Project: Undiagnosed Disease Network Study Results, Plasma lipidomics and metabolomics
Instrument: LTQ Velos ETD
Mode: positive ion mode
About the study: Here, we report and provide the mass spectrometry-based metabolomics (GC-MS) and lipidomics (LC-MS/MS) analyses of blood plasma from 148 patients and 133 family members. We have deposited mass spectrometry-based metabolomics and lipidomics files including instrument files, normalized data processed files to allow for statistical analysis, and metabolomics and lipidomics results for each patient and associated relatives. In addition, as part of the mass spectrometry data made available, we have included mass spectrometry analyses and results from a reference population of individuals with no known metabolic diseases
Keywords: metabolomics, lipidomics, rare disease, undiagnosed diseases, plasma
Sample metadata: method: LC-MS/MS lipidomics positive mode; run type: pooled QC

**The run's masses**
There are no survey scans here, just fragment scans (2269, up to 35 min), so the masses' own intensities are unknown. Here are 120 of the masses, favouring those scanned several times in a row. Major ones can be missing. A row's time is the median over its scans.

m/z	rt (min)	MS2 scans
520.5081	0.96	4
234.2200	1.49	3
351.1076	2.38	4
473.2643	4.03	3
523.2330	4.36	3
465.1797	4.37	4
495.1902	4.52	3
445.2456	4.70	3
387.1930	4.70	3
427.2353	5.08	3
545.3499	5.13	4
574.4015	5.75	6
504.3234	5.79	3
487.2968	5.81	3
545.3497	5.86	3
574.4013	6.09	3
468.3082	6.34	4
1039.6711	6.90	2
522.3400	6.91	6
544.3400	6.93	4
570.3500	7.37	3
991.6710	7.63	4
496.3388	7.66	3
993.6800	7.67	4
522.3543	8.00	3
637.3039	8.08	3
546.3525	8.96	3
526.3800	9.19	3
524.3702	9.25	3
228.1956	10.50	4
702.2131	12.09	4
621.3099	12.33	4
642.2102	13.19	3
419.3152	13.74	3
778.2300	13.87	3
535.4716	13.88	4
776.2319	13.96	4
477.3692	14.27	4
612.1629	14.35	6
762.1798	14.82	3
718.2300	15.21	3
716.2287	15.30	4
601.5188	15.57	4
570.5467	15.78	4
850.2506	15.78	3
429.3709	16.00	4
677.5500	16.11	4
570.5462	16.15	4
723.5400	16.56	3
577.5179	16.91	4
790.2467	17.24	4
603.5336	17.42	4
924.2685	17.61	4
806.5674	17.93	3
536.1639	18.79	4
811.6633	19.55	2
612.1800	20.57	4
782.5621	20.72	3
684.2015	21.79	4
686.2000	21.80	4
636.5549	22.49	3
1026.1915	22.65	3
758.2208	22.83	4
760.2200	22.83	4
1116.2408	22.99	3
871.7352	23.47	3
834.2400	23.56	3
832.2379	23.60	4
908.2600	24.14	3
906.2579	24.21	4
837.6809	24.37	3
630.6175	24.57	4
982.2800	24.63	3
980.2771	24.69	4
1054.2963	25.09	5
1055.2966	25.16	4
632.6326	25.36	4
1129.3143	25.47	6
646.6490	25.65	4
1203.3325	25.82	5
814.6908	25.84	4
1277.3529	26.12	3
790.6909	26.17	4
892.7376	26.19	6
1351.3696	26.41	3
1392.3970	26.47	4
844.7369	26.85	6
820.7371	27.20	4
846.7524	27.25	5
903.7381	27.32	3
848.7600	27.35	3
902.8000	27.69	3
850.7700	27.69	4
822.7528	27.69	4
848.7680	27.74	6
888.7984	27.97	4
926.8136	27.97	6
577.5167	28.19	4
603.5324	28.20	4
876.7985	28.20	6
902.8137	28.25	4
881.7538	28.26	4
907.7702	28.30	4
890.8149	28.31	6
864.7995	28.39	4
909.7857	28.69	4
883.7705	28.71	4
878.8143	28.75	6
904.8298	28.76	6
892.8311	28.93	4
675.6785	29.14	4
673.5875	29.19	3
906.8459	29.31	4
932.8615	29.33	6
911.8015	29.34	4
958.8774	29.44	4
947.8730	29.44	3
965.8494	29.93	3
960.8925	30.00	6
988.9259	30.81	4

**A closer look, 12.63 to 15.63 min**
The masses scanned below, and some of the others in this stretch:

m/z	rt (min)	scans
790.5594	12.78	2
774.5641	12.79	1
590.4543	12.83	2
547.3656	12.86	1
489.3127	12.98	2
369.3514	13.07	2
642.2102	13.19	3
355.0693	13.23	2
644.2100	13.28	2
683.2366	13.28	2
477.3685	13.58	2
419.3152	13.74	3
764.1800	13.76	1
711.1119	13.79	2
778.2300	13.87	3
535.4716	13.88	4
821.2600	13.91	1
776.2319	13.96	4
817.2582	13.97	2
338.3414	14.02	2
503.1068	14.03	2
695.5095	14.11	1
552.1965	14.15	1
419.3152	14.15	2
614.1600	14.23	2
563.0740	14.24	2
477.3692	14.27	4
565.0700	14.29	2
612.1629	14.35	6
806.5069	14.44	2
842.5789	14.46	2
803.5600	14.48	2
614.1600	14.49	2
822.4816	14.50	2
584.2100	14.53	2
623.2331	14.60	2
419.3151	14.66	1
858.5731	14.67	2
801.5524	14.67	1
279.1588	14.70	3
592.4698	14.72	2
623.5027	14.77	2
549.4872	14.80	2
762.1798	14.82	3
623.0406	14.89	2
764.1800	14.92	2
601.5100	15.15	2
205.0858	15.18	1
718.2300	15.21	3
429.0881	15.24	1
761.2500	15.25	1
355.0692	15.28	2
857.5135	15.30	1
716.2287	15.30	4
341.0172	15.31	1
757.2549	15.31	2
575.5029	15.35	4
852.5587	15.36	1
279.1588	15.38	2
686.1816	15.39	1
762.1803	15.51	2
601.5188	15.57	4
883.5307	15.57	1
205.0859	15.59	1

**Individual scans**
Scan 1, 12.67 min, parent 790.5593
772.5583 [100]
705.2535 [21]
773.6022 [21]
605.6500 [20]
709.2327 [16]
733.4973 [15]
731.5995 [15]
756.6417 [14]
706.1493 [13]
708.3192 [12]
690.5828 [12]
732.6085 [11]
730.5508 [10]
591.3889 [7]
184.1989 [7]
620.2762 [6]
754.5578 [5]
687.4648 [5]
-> Ion formula probably C42H81NO10P+. A better scan would help confirm this.

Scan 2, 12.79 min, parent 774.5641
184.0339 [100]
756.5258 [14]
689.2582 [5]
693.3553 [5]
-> Ion formula probably C42H81NO9P+.

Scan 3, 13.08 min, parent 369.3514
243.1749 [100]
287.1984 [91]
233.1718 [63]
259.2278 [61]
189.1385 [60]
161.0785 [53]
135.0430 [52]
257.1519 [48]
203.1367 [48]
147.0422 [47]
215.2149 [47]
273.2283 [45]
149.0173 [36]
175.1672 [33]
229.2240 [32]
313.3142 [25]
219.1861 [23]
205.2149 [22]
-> Composition C27H45+; not identified further. A better scan would help confirm this. Much of the strong signal is not assigned to this ion.

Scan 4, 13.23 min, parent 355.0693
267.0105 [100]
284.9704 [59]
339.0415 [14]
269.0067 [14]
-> Likely siloxane background ion. A better scan would help confirm this.

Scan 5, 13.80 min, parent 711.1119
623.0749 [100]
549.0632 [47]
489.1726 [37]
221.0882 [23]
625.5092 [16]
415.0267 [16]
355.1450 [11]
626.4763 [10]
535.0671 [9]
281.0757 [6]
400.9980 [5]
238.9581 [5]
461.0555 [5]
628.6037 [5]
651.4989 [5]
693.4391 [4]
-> Likely siloxane background ion. A better scan would help confirm this.

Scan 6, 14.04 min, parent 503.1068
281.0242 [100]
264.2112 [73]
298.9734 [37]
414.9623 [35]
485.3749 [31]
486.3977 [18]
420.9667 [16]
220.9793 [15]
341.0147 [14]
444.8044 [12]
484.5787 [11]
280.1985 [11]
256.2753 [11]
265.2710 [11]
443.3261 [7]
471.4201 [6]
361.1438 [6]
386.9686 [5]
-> Likely siloxane background ion. A better scan would help confirm this.

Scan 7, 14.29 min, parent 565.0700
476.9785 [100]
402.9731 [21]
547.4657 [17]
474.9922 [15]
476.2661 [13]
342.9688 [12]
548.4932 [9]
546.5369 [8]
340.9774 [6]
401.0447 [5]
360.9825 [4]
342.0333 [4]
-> Likely siloxane background ion. A better scan would help confirm this.

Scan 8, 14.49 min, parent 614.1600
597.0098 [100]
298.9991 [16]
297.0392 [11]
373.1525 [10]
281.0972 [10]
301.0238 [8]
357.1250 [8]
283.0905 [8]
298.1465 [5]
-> Likely siloxane background ion. A better scan would help confirm this.

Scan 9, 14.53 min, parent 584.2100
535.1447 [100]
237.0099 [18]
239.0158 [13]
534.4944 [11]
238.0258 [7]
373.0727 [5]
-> Formula candidates: C28H35NNaO11+, score 0.12.

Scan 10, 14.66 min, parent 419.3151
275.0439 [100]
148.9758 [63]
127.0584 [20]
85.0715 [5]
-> Ion formula probably C26H43O4+. Much of the strong signal is not assigned to this ion.

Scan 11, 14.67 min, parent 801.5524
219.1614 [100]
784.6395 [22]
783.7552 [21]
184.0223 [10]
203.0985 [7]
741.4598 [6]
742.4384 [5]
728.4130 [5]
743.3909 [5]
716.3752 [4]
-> [M+NH4]+ of C48H69N3O6; a weak lead is Irganox 3114, CC(C)(C)c1cc(Cn2c(=O)n(Cc3cc(C(C)(C)C)c(O)c(C(C)(C)C)c3)c(=O)n(Cc3cc(C(C)(C)C)c(O)c(C(C)(C)C)c3)c2=O)cc(C(C)(C)C)c1O or something close to it. A better scan would help confirm this.
Structure candidates for C48H69N3O6 [M+NH4]+, most likely first:
- 0.28 Irganox 3114, CC(C)(C)c1cc(Cn2c(=O)n(Cc3cc(C(C)(C)C)c(O)c(C(C)(C)C)c3)c(=O)n(Cc3cc(C(C)(C)C)c(O)c(C(C)(C)C)c3)c2=O)cc(C(C)(C)C)c1O
- 0.72 none of these
Peak assignments:
- 184.0223 = C5H4N4O4+•

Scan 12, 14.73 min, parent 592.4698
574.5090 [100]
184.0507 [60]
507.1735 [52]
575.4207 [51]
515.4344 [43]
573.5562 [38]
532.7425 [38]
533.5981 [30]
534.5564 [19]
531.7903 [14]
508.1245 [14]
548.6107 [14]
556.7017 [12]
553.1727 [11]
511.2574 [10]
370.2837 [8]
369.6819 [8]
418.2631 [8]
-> Composition C32H67NO6P+; not identified further. A better scan would help confirm this.

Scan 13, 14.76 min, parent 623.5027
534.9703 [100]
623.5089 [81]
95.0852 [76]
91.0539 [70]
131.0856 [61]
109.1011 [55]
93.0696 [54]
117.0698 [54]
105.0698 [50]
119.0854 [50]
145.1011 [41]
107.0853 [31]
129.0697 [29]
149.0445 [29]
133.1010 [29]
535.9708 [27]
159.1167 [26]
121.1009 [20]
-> Small ions: 159.1167 C12H15+, 145.1011 C11H13+, 133.1010 C10H13+, 131.0856 C10H11+, 129.0697 C10H9+, 121.1009 C9H13+, 119.0854 C9H11+, 117.0698 C9H9+, 109.1011 C8H13+, 107.0853 C8H11+, 105.0698 C8H9+, 95.0852 C7H11+, 93.0696 C7H9+, 91.0539 C7H7+. Commonly read as 91.0539 (benzyl or tropylium), though other structures fit.

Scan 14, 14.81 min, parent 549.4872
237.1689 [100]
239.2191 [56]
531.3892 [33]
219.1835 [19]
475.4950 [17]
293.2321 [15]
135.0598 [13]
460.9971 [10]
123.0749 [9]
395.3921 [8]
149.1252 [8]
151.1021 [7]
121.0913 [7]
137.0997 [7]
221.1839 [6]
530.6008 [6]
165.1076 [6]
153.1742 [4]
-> Composition C35H65O4+; not identified further. A better scan would help confirm this.

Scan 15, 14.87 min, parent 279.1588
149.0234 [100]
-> Ion C16H23O4+, likely [M+H]+ of C16H22O4; structure open. Class: Benzene and substituted derivatives.
Peak assignments:
- 149.0234 = C8H5O3+

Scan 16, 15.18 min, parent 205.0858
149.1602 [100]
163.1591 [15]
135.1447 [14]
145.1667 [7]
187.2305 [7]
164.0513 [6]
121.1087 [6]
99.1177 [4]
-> Ion formula probably C12H13O3+. A better scan would help confirm this. Much of the strong signal is not assigned to this ion.

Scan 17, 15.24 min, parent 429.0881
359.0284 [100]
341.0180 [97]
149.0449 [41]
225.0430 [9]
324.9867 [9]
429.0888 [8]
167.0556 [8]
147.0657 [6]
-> Likely siloxane background ion.

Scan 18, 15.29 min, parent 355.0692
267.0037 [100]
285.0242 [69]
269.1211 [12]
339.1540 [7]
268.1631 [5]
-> Likely siloxane background ion. A better scan would help confirm this.

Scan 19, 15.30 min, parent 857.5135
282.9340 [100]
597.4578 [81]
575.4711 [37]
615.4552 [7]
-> Ion formula probably C43H79NaO13P+. Class: Glycerophospholipids. A better scan would help confirm this.

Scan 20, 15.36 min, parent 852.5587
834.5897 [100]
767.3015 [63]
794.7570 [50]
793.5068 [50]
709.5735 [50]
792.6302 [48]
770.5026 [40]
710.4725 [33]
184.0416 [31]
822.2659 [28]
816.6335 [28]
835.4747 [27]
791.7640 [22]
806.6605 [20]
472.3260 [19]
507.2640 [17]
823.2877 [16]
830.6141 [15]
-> Ion formula probably C43H83NO13P+. Another ion of the same compound would help confirm this. Much of the strong signal is not assigned to this ion.

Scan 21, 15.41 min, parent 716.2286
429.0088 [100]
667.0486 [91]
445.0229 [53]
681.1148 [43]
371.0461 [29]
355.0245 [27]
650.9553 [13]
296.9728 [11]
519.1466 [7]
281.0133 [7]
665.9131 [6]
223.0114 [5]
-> Likely siloxane background ion. A better scan would help confirm this.

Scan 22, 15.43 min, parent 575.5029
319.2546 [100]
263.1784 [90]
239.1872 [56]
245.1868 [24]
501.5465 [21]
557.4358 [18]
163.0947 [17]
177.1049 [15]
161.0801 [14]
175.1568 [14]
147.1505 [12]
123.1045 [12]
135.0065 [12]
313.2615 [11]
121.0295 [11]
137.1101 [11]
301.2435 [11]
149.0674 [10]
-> Ion formula probably C37H67O4+. A better scan would help confirm this.

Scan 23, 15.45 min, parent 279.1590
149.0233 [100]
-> Ion C16H23O4+, likely [M+H]+ of C16H22O4; structure open. A better scan would help confirm this.
Structure candidates for C16H22O4 [M+H]+, most likely first:
- 0.27 Dibutyl phthalate, CCCCOC(=O)c1ccccc1C(=O)OCCCC
- 0.06 Diisobutyl phthalate, CC(C)COC(=O)c1ccccc1C(=O)OCC(C)C
- 0.06 Octyl hydrogen phthalate, CCCCCCCCOC(=O)c1ccccc1C(=O)O
- 0.61 none of these
Peak assignments:
- 149.0233 = C8H5O3+

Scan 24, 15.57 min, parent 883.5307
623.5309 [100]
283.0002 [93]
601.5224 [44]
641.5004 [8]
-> Probably PI 38:6, C47H79O13P, as [M+H]+. A better scan would help confirm this.
Peak assignments:
- 641.5004 = C37H69O8+
- 283.0002 = C11H8O7P+

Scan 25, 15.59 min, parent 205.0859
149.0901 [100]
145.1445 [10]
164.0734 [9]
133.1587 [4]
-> Ion formula probably C12H13O3+. A better scan would help confirm this. Much of the strong signal is not assigned to this ion.

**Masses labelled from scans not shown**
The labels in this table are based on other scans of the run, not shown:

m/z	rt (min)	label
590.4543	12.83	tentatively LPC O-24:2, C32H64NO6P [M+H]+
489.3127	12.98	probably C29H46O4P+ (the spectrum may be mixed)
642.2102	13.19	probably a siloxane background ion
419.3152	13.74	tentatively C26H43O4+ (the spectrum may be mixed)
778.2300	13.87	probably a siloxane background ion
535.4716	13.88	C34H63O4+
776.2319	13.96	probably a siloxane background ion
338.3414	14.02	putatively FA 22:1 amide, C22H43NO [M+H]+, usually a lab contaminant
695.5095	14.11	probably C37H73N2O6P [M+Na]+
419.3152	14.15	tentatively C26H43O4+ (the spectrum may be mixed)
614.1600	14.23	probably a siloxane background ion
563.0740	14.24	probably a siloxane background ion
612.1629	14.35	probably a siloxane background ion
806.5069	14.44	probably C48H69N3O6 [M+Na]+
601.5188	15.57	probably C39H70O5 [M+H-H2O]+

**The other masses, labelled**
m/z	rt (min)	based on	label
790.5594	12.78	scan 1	tentatively C42H81NO10P+
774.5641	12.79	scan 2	tentatively C42H81NO9P+
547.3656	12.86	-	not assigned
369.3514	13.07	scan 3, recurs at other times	probably C27H45+ (the spectrum may be mixed) (perhaps background, or a peak's tail)
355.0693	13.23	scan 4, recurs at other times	probably a siloxane background ion (perhaps background, or a peak's tail)
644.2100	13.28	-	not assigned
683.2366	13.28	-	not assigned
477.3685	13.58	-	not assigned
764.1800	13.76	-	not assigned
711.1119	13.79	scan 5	probably a siloxane background ion
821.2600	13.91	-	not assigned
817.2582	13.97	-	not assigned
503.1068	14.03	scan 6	probably a siloxane background ion
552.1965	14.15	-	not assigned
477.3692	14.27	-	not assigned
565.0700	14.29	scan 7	probably a siloxane background ion
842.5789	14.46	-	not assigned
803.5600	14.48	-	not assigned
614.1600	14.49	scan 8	probably a siloxane background ion
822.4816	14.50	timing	probably [M+K]+ of the molecule that gives 806.5069 (C48H69N3O6)
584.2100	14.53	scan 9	not assigned
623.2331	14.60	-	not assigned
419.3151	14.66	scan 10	tentatively C26H43O4+ (the spectrum may be mixed)
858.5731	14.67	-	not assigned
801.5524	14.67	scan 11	tentatively Irganox 3114 or an isomer, C48H69N3O6 [M+NH4]+, usually a lab contaminant
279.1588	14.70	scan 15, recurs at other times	probably C16H22O4 [M+H]+ (perhaps background, or a peak's tail)
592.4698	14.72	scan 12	probably C32H67NO6P+
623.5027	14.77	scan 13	not assigned
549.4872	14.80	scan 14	probably C35H65O4+
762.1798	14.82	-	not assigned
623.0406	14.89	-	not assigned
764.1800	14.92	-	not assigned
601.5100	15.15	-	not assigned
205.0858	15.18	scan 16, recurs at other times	tentatively C12H13O3+ (the spectrum may be mixed) (perhaps background, or a peak's tail)
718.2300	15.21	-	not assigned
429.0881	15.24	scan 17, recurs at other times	probably a siloxane background ion (perhaps background, or a peak's tail)
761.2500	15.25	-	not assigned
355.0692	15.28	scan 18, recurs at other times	probably a siloxane background ion (perhaps background, or a peak's tail)
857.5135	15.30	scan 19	tentatively C43H79NaO13P+
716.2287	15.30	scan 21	probably a siloxane background ion
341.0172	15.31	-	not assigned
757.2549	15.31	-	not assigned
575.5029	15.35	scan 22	tentatively C37H67O4+
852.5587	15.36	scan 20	tentatively C43H83NO13P+ (the spectrum may be mixed)
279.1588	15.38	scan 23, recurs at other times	probably C16H22O4 [M+H]+ (perhaps background, or a peak's tail)
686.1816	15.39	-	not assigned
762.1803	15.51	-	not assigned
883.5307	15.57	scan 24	likely PI 38:6, C47H79O13P [M+H]+
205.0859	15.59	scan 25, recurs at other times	tentatively C12H13O3+ (the spectrum may be mixed) (perhaps background, or a peak's tail)

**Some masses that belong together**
- At 14.44 min, 2 masses probably come from one molecule, C48H69N3O6: 806.5069 [M+Na]+ and 822.4816 [M+K]+.